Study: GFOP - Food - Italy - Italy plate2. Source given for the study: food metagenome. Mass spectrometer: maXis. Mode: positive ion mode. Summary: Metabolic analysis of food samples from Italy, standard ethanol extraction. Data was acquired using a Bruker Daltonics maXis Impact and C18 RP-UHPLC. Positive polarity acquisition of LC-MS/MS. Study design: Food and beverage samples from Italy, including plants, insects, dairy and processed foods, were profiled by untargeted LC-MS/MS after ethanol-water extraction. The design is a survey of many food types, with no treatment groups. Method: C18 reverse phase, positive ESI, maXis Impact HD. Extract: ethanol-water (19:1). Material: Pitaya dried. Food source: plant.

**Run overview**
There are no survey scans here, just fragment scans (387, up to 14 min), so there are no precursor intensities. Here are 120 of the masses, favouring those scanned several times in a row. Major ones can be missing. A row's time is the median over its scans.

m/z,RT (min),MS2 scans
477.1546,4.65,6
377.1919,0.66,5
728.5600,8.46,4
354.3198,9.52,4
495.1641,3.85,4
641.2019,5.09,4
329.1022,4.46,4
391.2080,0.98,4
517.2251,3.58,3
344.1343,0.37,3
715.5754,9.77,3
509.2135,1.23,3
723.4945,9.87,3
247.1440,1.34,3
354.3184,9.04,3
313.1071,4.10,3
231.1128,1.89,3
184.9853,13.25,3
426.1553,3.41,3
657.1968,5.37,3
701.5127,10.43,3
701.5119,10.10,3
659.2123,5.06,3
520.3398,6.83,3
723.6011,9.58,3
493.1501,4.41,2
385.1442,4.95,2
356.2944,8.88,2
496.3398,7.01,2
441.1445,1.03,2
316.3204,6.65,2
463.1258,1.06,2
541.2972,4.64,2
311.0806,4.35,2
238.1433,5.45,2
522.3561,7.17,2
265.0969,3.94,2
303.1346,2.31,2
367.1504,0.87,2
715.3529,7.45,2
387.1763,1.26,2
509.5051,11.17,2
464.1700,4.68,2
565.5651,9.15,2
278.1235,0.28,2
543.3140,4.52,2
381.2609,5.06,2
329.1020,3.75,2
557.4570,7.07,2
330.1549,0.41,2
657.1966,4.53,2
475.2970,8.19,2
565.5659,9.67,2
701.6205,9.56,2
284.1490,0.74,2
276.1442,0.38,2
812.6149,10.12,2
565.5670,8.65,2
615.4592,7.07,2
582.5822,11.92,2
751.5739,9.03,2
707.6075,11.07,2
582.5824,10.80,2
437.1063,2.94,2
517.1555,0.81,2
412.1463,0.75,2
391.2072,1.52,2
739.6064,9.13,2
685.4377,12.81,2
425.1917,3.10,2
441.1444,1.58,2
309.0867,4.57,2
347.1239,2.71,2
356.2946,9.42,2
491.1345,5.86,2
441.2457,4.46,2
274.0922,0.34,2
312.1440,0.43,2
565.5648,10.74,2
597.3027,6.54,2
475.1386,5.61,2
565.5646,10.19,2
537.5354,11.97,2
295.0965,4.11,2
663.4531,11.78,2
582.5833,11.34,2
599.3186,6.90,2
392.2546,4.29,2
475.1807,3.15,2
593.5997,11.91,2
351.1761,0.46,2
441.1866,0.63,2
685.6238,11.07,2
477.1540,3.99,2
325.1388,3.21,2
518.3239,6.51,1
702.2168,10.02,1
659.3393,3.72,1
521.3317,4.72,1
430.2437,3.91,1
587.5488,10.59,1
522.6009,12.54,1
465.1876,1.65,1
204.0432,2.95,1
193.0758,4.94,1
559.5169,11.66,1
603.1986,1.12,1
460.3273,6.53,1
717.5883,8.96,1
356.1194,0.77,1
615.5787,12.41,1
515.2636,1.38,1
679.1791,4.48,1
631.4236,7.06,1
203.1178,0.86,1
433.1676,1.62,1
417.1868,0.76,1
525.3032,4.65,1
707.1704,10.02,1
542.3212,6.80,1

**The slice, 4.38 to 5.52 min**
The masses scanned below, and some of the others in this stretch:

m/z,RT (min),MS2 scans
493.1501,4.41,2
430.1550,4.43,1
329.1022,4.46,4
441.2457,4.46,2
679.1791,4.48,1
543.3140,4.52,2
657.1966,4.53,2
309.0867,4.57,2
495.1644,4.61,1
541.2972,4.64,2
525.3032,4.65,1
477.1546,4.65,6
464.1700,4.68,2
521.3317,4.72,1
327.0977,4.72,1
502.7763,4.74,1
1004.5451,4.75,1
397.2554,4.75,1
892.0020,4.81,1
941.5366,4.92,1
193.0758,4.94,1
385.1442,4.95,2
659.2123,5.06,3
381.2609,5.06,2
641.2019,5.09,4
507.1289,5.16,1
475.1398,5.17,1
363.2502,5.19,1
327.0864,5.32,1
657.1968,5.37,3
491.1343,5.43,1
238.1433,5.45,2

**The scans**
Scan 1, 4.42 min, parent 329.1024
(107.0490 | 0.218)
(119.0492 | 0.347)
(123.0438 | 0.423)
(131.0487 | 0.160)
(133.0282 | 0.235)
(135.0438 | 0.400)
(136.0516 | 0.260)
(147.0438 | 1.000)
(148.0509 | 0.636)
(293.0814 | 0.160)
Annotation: Ion formula C18H17O6+; adduct and structure open. Confidence 1.00.
Assigned peaks: 293.0814 C18H13O4+ loss of 2 H2O | 148.0509 C9H8O2+• | 147.0438 C9H7O2+ | 136.0516 C8H8O2+• | 135.0438 C8H7O2+ | 133.0282 C8H5O2+ | 131.0487 C9H7O+ | 123.0438 C7H7O2+ | 119.0492 C8H7O+ | 107.0490 C7H7O+

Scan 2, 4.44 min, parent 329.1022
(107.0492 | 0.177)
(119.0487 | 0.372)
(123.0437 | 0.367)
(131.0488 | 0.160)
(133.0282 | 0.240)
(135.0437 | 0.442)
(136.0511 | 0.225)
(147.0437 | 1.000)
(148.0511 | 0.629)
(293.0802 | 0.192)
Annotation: Ion formula C18H17O6+; adduct and structure open. Confidence 1.00.
Assigned peaks: 293.0802 C18H13O4+ loss of 2 H2O | 148.0511 C9H8O2+• | 147.0437 C9H7O2+ | 136.0511 C8H8O2+• | 135.0437 C8H7O2+ | 133.0282 C8H5O2+ | 131.0488 C9H7O+ | 123.0437 C7H7O2+ | 119.0487 C8H7O+ | 107.0492 C7H7O+

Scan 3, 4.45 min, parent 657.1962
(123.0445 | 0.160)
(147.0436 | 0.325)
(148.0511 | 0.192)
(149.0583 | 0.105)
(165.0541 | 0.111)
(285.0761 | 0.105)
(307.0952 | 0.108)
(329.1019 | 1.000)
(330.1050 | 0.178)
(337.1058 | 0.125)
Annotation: Tentative composition C36H33O12+. Confidence 0.86.
Assigned peaks: 337.1058 C20H17O5+ | 329.1019 C18H17O6+ | 285.0761 C16H13O5+ | 165.0541 C9H9O3+ | 148.0511 C9H8O2+• | 147.0436 C9H7O2+ | 123.0445 C7H7O2+

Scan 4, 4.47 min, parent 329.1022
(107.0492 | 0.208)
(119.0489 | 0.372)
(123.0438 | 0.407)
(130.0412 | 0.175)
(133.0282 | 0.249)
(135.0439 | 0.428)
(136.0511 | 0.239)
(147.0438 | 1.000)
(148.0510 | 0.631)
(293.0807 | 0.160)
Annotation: Ion formula C18H17O6+; adduct and structure open. Confidence 1.00.
Assigned peaks: 293.0807 C18H13O4+ loss of 2 H2O | 148.0510 C9H8O2+• | 147.0438 C9H7O2+ | 136.0511 C8H8O2+• | 135.0439 C8H7O2+ | 133.0282 C8H5O2+ | 130.0412 C9H6O+• | 123.0438 C7H7O2+ | 119.0489 C8H7O+ | 107.0492 C7H7O+

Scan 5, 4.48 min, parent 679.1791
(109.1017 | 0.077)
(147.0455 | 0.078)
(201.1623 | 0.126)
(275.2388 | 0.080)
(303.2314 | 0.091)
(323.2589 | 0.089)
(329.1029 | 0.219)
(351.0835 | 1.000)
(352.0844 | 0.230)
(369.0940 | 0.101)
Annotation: Tentative composition C36H32NaO12+. Confidence 0.53.
Assigned peaks: 369.0940 C18H18NaO7+ | 351.0835 C18H16NaO6+ | 329.1029 C18H17O6+ | 109.1017 C8H13+

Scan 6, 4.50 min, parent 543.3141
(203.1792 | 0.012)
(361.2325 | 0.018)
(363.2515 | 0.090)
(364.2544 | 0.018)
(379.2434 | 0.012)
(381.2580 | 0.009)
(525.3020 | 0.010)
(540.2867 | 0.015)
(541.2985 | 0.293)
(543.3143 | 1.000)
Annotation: Precursor loses C6H12O6 to 363.2515. No formula scored well. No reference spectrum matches.

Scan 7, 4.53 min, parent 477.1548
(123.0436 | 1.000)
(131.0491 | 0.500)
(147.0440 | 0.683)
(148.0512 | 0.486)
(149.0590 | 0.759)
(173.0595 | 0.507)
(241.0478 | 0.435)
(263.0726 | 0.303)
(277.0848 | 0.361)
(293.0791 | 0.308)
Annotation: Ion formula C27H25O8+; adduct and structure open. Confidence 0.96.
Assigned peaks: 277.0848 C18H13O3+ | 173.0595 C11H9O2+ | 149.0590 C9H9O2+ | 148.0512 C9H8O2+• | 147.0440 C9H7O2+ | 131.0491 C9H7O+ | 123.0436 C7H7O2+

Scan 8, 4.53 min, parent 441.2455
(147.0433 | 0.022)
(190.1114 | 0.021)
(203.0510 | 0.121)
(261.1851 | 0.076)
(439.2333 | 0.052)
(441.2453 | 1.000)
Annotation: Ion formula C21H38NaO8+; adduct and structure open. This scan alone may not settle the call.

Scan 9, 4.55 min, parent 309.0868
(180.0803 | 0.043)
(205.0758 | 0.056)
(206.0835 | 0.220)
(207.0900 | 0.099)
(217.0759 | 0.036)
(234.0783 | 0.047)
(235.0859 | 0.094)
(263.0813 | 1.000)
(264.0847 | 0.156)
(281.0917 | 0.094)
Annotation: Likely Flazin, O=C(O)c1cc2c([nH]c3ccccc32)c(-c2ccc(CO)o2)n1 (C17H12N2O4, [M+H]+). Confidence 0.81.
Assigned peaks: 281.0917 C16H13N2O3+ loss of CO | 263.0813 C16H11N2O2+ loss of CH2O2 | 235.0859 C15H11N2O+ loss of C2H2O3 | 206.0835 C14H10N2+• | 205.0758 C14H9N2+ | 180.0803 C13H10N+
Structure candidates for C17H12N2O4 [M+H]+, most likely first: Flazin, O=C(O)c1cc2c([nH]c3ccccc32)c(-c2ccc(CO)o2)n1 (0.81) | other (0.19)

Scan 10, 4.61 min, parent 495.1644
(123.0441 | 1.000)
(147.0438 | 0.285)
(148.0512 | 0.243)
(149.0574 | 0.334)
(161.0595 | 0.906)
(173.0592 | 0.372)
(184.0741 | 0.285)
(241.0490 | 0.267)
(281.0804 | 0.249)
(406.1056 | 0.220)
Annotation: Tentatively Princepin, OCC1Oc2ccc(C3OCC4C(c5ccc(O)c(O)c5)OCC34)cc2OC1c1ccc(O)c(O)c1 or a related isomer (C27H26O9, [M+H]+). Confidence 0.51.
Assigned peaks: 406.1056 C23H18O7+• | 281.0804 C17H13O4+ | 241.0490 C14H9O4+ | 173.0592 C11H9O2+ | 161.0595 C10H9O2+ | 148.0512 C9H8O2+• | 147.0438 C9H7O2+ | 123.0441 C7H7O2+
Structure candidates for C27H26O9 [M+H]+, most likely first: Princepin, OCC1Oc2ccc(C3OCC4C(c5ccc(O)c(O)c5)OCC34)cc2OC1c1ccc(O)c(O)c1 (0.07) | OCC1Oc2cc(C3OCC4C(c5ccc(O)c(O)c5)OCC34)ccc2OC1c1ccc(O)c(O)c1 (0.05) | OCC=Cc1ccc2c(c1)OC(CO)C(c1ccc3c(c1)OC(CO)C(c1ccc(O)c(O)c1)O3)O2 (0.04) | other (0.84)

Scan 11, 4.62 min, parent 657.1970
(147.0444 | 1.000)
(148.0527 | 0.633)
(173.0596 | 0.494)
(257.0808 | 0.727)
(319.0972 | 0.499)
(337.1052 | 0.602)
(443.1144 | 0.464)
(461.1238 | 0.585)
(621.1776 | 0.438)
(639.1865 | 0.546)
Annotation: Tentative composition C36H33O12+. Confidence 0.89.
Assigned peaks: 639.1865 C36H31O11+ loss of H2O | 461.1238 C26H21O8+ | 319.0972 C20H15O4+ | 257.0808 C15H13O4+ | 173.0596 C11H9O2+ | 148.0527 C9H8O2+• | 147.0444 C9H7O2+

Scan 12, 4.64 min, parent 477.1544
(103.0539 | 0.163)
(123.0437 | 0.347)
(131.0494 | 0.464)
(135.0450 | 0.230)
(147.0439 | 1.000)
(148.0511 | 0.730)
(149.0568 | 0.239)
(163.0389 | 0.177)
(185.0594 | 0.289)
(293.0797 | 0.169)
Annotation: Comes out with scan 10, and the two masses fit one molecule, C27H26O9, as [M+H]+ there and [M+H-H2O]+ here. The ion is then C27H25O8+.
Assigned peaks: 293.0797 C18H13O4+ | 185.0594 C12H9O2+ | 163.0389 C9H7O3+ | 148.0511 C9H8O2+• | 147.0439 C9H7O2+ | 135.0450 C8H7O2+ | 131.0494 C9H7O+ | 123.0437 C7H7O2+ | 103.0539 C8H7+

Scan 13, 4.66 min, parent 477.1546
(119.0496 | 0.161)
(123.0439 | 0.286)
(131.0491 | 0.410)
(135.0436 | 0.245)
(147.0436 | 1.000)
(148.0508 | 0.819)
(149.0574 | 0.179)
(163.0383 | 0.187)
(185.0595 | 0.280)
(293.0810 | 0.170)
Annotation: Appears at about the same time as scan 10, and the two masses fit one molecule, C27H26O9, as [M+H]+ there and [M+H-H2O]+ here. So this ion is probably C27H25O8+.
Assigned peaks: 293.0810 C18H13O4+ | 185.0595 C12H9O2+ | 163.0383 C9H7O3+ | 148.0508 C9H8O2+• | 147.0436 C9H7O2+ | 135.0436 C8H7O2+ | 131.0491 C9H7O+ | 123.0439 C7H7O2+ | 119.0496 C8H7O+

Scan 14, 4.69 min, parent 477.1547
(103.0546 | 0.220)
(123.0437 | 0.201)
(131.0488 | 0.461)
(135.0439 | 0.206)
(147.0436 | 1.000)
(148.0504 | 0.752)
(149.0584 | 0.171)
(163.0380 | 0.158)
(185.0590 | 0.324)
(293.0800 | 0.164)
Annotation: Appears at about the same time as scan 10, and together they fit one molecule, C27H26O9, as [M+H]+ there and [M+H-H2O]+ here. So this ion is probably C27H25O8+.
Assigned peaks: 293.0800 C18H13O4+ | 185.0590 C12H9O2+ | 163.0380 C9H7O3+ | 147.0436 C9H7O2+ | 135.0439 C8H7O2+ | 131.0488 C9H7O+ | 123.0437 C7H7O2+ | 103.0546 C8H7+

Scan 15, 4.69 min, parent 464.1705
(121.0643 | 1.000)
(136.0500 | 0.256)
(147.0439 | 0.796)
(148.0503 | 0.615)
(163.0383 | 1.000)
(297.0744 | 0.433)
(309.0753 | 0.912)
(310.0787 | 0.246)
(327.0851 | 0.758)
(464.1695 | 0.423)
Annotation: C26H26NO7+; most likely C26H25NO7 as [M+H]+. No structure assigned. Confidence 0.98.
Assigned peaks: 464.1695 C26H26NO7+ (precursor) | 327.0851 C18H15O6+ | 309.0753 C18H13O5+ | 163.0383 C9H7O3+ | 147.0439 C9H7O2+ | 121.0643 C8H9O+
Structure candidates for C26H25NO7 [M+H]+, most likely first: O=C(C=Cc1ccc2c(c1)OC(CO)C(c1ccc(O)c(O)c1)O2)NCCc1ccc(O)cc1 (in silico) (0.12) | O=C(C=Cc1ccc2c(c1)OC(c1ccc(O)c(O)c1)C(CO)O2)NCCc1ccc(O)cc1 (in silico) (0.05) | other (0.83)

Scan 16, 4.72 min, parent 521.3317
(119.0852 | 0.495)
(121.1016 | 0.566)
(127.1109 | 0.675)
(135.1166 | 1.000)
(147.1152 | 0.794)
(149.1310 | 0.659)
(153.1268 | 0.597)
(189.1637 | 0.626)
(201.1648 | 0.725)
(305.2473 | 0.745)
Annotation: Tentative composition C26H49O10+.

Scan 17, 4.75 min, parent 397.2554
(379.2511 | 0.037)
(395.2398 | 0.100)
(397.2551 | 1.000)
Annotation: Tentative composition C20H38NaO6+.

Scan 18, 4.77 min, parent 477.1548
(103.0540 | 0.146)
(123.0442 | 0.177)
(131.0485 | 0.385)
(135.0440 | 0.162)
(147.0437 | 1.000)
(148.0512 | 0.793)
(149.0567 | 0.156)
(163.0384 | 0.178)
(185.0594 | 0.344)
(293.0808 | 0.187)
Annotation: Appears at about the same time as scan 10, and together they fit one molecule, C27H26O9, as [M+H]+ there and [M+H-H2O]+ here. That would make the ion C27H25O8+.
Assigned peaks: 293.0808 C18H13O4+ | 185.0594 C12H9O2+ | 163.0384 C9H7O3+ | 148.0512 C9H8O2+• | 147.0437 C9H7O2+ | 135.0440 C8H7O2+ | 131.0485 C9H7O+ | 123.0442 C7H7O2+ | 103.0540 C8H7+

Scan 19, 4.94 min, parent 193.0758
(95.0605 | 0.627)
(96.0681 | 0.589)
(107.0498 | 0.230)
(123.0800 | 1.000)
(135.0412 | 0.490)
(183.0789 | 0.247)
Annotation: No formula scored well. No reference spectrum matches.

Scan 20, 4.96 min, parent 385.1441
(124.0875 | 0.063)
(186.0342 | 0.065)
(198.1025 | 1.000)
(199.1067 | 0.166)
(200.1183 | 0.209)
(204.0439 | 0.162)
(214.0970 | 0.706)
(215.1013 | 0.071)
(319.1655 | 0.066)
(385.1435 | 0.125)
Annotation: C18H21N6O2S+; most likely C18H20N6O2S as [M+H]+. No structure assigned. Confidence 0.97.
Assigned peaks: 385.1435 C18H21N6O2S+ (precursor) | 319.1655 C18H19N6+ loss of H2O2S | 214.0970 C12H12N3O+ | 200.1183 C12H14N3+ | 124.0875 C6H10N3+
Structure candidates for C18H20N6O2S [M+H]+, most likely first: Cc1cc(C)nc(Nc2ccc(S(=O)(=O)Nc3nc(C)cc(C)n3)cc2)n1 (in silico) (0.23) | other (0.77)

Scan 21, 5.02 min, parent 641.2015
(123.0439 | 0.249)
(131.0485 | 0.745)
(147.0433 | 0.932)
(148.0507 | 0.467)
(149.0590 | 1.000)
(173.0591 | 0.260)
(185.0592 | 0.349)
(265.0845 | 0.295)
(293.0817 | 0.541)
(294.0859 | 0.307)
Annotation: C36H33O11+; most likely C36H32O11 as [M+H]+. No structure assigned. Confidence 0.82.
Assigned peaks: 293.0817 C18H13O4+ | 185.0592 C12H9O2+ | 173.0591 C11H9O2+ | 149.0590 C9H9O2+ | 147.0433 C9H7O2+ | 131.0485 C9H7O+ | 123.0439 C7H7O2+

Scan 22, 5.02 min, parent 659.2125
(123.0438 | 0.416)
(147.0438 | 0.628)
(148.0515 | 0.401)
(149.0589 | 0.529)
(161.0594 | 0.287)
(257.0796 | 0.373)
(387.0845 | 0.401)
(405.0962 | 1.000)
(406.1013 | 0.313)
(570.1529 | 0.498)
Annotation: C36H35O12+; most likely C36H34O12 as [M+H]+. No structure assigned. Confidence 0.93.
Assigned peaks: 570.1529 C32H26O10+• | 405.0962 C23H17O7+ | 161.0594 C10H9O2+ | 149.0589 C9H9O2+ | 148.0515 C9H8O2+• | 147.0438 C9H7O2+ | 123.0438 C7H7O2+
Structure candidates for C36H34O12 [M+H]+, most likely first: OCC1Oc2cc(C3OCC4C(c5ccc6c(c5)OC(CO)C(c5ccc(O)c(O)c5)O6)OCC34)ccc2OC1c1ccc(O)c(O)c1 (0.08) | OCC1Oc2ccc(C3OCC4C(c5ccc6c(c5)OC(c5ccc(O)c(O)c5)C(CO)O6)OCC34)cc2OC1c1ccc(O)c(O)c1 (0.05) | OCC1Oc2cc(C3OCC4C(c5ccc6c(c5)OC(c5ccc(O)c(O)c5)C(CO)O6)OCC34)ccc2OC1c1ccc(O)c(O)c1 (in silico) (0.03) | other (0.84)

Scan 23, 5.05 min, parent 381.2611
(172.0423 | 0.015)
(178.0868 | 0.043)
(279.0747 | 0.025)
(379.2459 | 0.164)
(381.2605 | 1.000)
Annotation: Tentative composition C20H38NaO5+.

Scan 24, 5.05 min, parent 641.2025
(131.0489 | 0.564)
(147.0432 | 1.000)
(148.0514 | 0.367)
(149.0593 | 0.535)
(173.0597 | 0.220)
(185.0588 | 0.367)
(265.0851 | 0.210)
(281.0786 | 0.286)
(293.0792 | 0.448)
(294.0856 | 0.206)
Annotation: Elutes with scan 22, and the two masses fit one molecule, C36H34O12, as [M+H]+ there and [M+H-H2O]+ here. That would make the ion C36H33O11+.
Assigned peaks: 265.0851 C17H13O3+ | 185.0588 C12H9O2+ | 173.0597 C11H9O2+ | 149.0593 C9H9O2+ | 148.0514 C9H8O2+• | 147.0432 C9H7O2+ | 131.0489 C9H7O+

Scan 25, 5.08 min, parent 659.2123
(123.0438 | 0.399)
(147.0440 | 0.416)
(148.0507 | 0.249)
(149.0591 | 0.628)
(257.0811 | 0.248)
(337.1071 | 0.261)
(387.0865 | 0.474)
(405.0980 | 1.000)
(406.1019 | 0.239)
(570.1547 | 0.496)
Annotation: C36H35O12+; most likely C36H34O12 as [M+H]+. No structure assigned. Confidence 0.94.
Assigned peaks: 405.0980 C23H17O7+ | 387.0865 C23H15O6+ | 337.1071 C20H17O5+ | 257.0811 C15H13O4+ | 149.0591 C9H9O2+ | 147.0440 C9H7O2+ | 123.0438 C7H7O2+
Structure candidates for C36H34O12 [M+H]+, most likely first: OCC1Oc2cc(C3OCC4C(c5ccc6c(c5)OC(CO)C(c5ccc(O)c(O)c5)O6)OCC34)ccc2OC1c1ccc(O)c(O)c1 (0.08) | OCC1Oc2ccc(C3OCC4C(c5ccc6c(c5)OC(c5ccc(O)c(O)c5)C(CO)O6)OCC34)cc2OC1c1ccc(O)c(O)c1 (0.05) | OCC1Oc2cc(C3OCC4C(c5ccc6c(c5)OC(c5ccc(O)c(O)c5)C(CO)O6)OCC34)ccc2OC1c1ccc(O)c(O)c1 (in silico) (0.03) | other (0.84)

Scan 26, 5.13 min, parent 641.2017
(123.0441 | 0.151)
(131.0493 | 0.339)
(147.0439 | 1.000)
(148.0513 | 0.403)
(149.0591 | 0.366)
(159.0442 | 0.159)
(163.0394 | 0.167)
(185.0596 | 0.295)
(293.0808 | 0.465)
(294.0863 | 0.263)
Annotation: Appears at about the same time as scan 22, and the two masses fit one molecule, C36H34O12, as [M+H]+ there and [M+H-H2O]+ here. The ion is then C36H33O11+.
Assigned peaks: 293.0808 C18H13O4+ | 185.0596 C12H9O2+ | 163.0394 C9H7O3+ | 159.0442 C10H7O2+ | 149.0591 C9H9O2+ | 148.0513 C9H8O2+• | 147.0439 C9H7O2+ | 131.0493 C9H7O+ | 123.0441 C7H7O2+

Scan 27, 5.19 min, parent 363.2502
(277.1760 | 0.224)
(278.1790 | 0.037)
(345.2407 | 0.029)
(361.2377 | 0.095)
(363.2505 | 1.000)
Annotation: Tentative composition C20H36NaO4+.

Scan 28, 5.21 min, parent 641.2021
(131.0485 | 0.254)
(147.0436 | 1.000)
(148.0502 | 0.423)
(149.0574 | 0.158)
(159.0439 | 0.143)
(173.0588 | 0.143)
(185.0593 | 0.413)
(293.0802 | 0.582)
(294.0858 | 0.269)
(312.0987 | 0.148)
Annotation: Appears at about the same time as scan 22, and the two masses fit one molecule, C36H34O12, as [M+H]+ there and [M+H-H2O]+ here. So this ion is probably C36H33O11+.
Assigned peaks: 312.0987 C18H16O5+• | 293.0802 C18H13O4+ | 185.0593 C12H9O2+ | 173.0588 C11H9O2+ | 159.0439 C10H7O2+ | 147.0436 C9H7O2+ | 131.0485 C9H7O+

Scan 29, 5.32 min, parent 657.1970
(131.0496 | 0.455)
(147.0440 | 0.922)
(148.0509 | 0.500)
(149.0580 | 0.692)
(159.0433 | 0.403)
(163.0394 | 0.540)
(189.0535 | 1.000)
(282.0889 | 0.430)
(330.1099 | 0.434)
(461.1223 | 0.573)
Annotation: C36H33O12+; most likely C36H32O12 as [M+H]+. No structure assigned. Confidence 0.76. Class: Furanoid lignans.
Assigned peaks: 461.1223 C26H21O8+ | 330.1099 C18H18O6+• | 282.0889 C17H14O4+• | 163.0394 C9H7O3+ | 159.0433 C10H7O2+ | 148.0509 C9H8O2+• | 147.0440 C9H7O2+ | 131.0496 C9H7O+

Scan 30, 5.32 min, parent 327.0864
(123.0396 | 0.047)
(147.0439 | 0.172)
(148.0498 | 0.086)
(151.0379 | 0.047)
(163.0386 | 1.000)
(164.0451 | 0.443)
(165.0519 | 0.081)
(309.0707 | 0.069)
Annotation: Tentative composition C18H15O6+. Confidence 0.88.
Assigned peaks: 163.0386 C9H7O3+ | 151.0379 C8H7O3+ | 147.0439 C9H7O2+

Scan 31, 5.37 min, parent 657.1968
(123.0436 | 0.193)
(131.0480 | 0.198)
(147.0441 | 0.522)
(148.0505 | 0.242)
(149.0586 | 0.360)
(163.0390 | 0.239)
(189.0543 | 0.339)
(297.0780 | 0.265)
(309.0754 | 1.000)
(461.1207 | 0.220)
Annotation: C36H33O12+; most likely C36H32O12 as [M+H]+. No structure assigned. Confidence 0.77. Class: Furanoid lignans.
Assigned peaks: 309.0754 C18H13O5+ | 189.0543 C11H9O3+ | 163.0390 C9H7O3+ | 147.0441 C9H7O2+ | 123.0436 C7H7O2+

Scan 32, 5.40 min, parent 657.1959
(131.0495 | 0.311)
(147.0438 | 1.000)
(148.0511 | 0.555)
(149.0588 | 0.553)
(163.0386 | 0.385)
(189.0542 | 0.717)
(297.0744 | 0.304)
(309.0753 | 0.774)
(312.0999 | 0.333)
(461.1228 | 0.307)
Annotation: C36H33O12+; most likely C36H32O12 as [M+H]+. No structure assigned. Confidence 0.77.
Assigned peaks: 461.1228 C26H21O8+ | 312.0999 C18H16O5+• | 309.0753 C18H13O5+ | 189.0542 C11H9O3+ | 163.0386 C9H7O3+ | 149.0588 C9H9O2+ | 148.0511 C9H8O2+• | 147.0438 C9H7O2+ | 131.0495 C9H7O+

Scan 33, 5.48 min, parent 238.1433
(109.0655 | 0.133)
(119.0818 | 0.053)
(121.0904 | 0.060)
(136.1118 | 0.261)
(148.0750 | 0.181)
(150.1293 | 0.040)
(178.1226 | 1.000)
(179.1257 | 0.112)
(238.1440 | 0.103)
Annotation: C13H20NO3+; most likely C13H19NO3 as [M+H]+. No structure assigned. Confidence 0.85.
Assigned peaks: 238.1440 C13H20NO3+ (precursor) | 178.1226 C11H16NO+ loss of C2H4O2 | 148.0750 C9H10NO+ loss of C4H10O2 | 136.1118 C9H14N+ | 109.0655 C7H9O+

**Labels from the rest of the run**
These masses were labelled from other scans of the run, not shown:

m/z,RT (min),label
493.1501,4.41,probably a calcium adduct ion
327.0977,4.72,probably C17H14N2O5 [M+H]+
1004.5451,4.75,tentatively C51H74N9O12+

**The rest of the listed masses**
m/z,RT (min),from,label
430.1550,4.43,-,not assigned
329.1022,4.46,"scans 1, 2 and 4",C18H17O6+
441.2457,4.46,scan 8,probably C21H38NaO8+
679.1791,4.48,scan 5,tentatively C36H32NaO12+
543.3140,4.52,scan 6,not assigned
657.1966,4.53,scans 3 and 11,tentatively C36H33O12+
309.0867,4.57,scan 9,"likely Flazin, C17H12N2O4 [M+H]+"
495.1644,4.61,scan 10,"tentatively Princepin or an isomer, C27H26O9 [M+H]+"
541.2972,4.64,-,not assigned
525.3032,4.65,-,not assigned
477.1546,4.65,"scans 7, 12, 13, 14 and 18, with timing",probably [M+H-H2O]+ of the molecule that gives 495.1644 (tentatively Princepin or an isomer)
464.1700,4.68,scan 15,probably C26H25NO7 [M+H]+
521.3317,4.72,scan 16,tentatively C26H49O10+
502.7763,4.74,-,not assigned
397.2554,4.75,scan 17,tentatively C20H38NaO6+
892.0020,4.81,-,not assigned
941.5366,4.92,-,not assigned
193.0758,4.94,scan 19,not assigned
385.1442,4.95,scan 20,probably C18H20N6O2S [M+H]+
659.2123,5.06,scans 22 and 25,probably C36H34O12 [M+H]+
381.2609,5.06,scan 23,tentatively C20H38NaO5+
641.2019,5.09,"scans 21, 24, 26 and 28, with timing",probably [M+H-H2O]+ of the molecule that gives 659.2123 (C36H34O12)
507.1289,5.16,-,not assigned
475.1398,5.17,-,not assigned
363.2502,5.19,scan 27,tentatively C20H36NaO4+
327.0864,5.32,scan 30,tentatively C18H15O6+
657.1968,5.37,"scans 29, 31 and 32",probably C36H32O12 [M+H]+
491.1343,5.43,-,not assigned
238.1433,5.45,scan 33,probably C13H19NO3 [M+H]+

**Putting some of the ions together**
- At 4.61 min, 2 masses probably come from one molecule, tentatively Princepin or an isomer (C27H26O9): 495.1644 [M+H]+ and 477.1546 [M+H-H2O]+.
- At 5.06 min, 2 masses probably come from one molecule, C36H34O12: 659.2123 [M+H]+ and 641.2019 [M+H-H2O]+.